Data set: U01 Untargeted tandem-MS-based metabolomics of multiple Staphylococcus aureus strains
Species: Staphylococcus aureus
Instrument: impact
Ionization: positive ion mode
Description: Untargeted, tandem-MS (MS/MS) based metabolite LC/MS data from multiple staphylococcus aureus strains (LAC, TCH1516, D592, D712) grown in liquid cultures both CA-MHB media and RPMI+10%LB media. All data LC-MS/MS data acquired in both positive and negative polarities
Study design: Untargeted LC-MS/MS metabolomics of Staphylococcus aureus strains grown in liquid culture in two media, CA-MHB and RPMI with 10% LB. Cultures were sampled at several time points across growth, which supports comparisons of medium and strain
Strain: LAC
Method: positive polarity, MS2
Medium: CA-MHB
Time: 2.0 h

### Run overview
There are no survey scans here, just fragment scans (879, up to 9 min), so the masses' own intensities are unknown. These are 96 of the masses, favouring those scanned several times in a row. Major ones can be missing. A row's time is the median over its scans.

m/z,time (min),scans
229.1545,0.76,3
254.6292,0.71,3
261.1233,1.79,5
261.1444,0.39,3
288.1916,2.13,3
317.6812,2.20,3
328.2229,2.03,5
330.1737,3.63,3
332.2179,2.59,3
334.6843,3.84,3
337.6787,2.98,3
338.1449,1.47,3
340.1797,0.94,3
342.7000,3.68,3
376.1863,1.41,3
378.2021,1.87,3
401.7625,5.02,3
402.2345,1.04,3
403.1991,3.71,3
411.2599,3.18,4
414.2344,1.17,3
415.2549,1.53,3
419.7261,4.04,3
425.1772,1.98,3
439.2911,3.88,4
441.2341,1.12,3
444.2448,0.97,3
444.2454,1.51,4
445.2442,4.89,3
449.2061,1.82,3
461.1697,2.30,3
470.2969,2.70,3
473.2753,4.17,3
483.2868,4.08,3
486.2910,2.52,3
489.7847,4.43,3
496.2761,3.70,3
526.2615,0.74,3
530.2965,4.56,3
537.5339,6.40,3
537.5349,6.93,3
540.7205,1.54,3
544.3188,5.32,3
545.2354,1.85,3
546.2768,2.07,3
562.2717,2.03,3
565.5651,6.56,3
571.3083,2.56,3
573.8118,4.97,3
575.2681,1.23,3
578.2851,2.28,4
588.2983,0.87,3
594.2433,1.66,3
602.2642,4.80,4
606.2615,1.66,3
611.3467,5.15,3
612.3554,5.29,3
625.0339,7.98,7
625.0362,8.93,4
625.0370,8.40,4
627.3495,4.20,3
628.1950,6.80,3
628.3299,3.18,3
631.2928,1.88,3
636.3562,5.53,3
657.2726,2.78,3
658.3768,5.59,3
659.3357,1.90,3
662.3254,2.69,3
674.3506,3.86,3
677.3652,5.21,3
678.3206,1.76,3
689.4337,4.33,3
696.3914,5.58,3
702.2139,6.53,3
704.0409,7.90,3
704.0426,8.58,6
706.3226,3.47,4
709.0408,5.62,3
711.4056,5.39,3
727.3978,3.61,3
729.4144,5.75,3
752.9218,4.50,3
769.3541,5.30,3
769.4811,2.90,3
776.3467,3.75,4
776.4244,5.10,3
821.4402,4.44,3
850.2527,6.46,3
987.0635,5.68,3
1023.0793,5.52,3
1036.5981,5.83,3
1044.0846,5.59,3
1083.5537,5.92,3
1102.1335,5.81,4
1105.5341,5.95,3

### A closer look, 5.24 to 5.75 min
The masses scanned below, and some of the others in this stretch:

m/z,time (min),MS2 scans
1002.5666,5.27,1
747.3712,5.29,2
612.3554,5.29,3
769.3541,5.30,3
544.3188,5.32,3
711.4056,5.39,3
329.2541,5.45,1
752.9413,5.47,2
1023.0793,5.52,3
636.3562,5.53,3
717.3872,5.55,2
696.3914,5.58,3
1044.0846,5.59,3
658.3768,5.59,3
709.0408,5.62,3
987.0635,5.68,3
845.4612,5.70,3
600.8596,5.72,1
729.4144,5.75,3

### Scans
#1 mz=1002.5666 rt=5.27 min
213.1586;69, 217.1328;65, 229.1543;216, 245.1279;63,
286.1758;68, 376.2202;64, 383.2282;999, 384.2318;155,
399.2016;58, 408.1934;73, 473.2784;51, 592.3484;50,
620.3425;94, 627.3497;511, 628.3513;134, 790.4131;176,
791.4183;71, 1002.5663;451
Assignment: C52H76N9O11+; most likely C52H75N9O11 as [M+H]+. No structure assigned.
Peak formulas, by exact mass:
m/z 1002.5663 precursor
m/z 245.1279 C14H17N2O2+
m/z 229.1543 C11H21N2O3+
m/z 217.1328 C13H17N2O+
m/z 213.1586 C11H21N2O2+

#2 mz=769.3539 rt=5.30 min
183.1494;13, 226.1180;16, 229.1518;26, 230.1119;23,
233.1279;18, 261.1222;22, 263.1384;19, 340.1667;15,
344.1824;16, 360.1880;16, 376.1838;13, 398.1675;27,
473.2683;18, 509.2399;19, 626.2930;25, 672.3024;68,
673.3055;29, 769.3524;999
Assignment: C39H50N6NaO9+; most likely C39H50N6O9 as [M+Na]+. No structure assigned. Another ion of the same compound would help confirm this.
Peak formulas, by exact mass:
m/z 769.3524 precursor
m/z 183.1494 C10H19N2O+

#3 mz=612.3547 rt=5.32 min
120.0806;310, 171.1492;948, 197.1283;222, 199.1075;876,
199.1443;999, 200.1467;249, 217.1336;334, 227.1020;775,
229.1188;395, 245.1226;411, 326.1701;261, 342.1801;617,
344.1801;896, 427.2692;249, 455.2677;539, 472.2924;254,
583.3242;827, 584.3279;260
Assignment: Fragments with one fitting formula: 171.1492 C9H19N2O+, 120.0806 C8H10N+.

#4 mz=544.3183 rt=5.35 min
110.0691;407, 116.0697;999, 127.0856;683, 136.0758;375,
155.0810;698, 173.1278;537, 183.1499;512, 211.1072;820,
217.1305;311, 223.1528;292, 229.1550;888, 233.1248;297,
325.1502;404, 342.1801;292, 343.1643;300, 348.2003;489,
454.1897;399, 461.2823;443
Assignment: Fragments with one fitting formula: 136.0758 C8H10NO+, 116.0697 C5H10NO2+.

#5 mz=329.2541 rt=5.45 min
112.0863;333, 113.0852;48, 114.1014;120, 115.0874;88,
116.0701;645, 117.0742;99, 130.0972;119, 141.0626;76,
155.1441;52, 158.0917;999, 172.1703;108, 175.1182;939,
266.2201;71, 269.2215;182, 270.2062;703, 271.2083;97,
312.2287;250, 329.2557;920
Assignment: C16H33N4O3+; most likely C16H32N4O3 as [M+H]+. No structure assigned. This scan alone may not settle the call.
Peak formulas, by exact mass:
m/z 329.2557 precursor
m/z 312.2287 C16H30N3O3+ (loss of NH3)
m/z 270.2062 C15H28NO3+ (loss of CH5N3)
m/z 269.2215 C15H29N2O2+ (loss of CH4N2O)
m/z 266.2201 C15H28N3O+ (loss of CH5NO2)
m/z 175.1182 C6H15N4O2+
m/z 158.0917 C6H12N3O2+
m/z 130.0972 C5H12N3O+
m/z 116.0701 C5H10NO2+
m/z 114.1014 C5H12N3+
m/z 112.0863 C5H10N3+
Possible structures for C16H32N4O3 [M+H]+ (probability):
C10:0 N-Acyl Arginine, CCCCCCCCCC(=O)NC(CCCNC(=N)N)C(=O)O (in silico), p=0.18
something else, p=0.82

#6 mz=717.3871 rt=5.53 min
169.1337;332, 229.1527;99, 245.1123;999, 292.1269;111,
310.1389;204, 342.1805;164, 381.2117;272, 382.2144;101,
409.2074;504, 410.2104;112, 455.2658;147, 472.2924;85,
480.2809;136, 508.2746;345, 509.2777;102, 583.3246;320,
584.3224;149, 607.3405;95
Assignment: Fragments with one fitting formula: 169.1337 C9H17N2O+.

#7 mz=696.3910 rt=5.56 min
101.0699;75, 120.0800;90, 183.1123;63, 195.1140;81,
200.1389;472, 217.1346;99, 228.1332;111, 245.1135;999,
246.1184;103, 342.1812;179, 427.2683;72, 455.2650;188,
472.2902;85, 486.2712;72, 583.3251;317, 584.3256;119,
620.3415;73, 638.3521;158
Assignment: Fragments with one fitting formula: 120.0800 C8H10N+, 101.0699 C4H9N2O+.

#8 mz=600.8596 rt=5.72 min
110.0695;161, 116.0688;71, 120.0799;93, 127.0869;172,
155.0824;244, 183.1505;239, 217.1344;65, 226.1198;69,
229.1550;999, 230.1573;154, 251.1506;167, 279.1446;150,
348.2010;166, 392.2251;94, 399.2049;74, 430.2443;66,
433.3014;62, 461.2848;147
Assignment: Fragments with one fitting formula: 127.0869 C6H11N2O+, 120.0799 C8H10N+, 116.0688 C5H10NO2+.

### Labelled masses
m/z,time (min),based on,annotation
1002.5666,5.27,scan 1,probably C52H75N9O11 [M+H]+
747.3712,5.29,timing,probably [M+H]+ of the molecule that gives 769.3541 (C39H50N6O9)
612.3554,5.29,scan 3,unknown
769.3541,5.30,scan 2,probably C39H50N6O9 [M+Na]+
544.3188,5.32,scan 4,unknown
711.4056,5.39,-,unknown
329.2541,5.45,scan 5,probably C16H32N4O3 [M+H]+
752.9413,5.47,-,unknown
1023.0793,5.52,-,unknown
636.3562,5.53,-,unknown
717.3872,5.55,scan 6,unknown
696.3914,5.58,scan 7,unknown
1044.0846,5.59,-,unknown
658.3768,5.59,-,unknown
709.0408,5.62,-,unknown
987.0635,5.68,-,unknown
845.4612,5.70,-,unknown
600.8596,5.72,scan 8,unknown
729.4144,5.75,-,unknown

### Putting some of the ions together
- At 5.30 min, 2 masses probably come from one molecule, C39H50N6O9: 769.3541 [M+Na]+ and 747.3712 [M+H]+.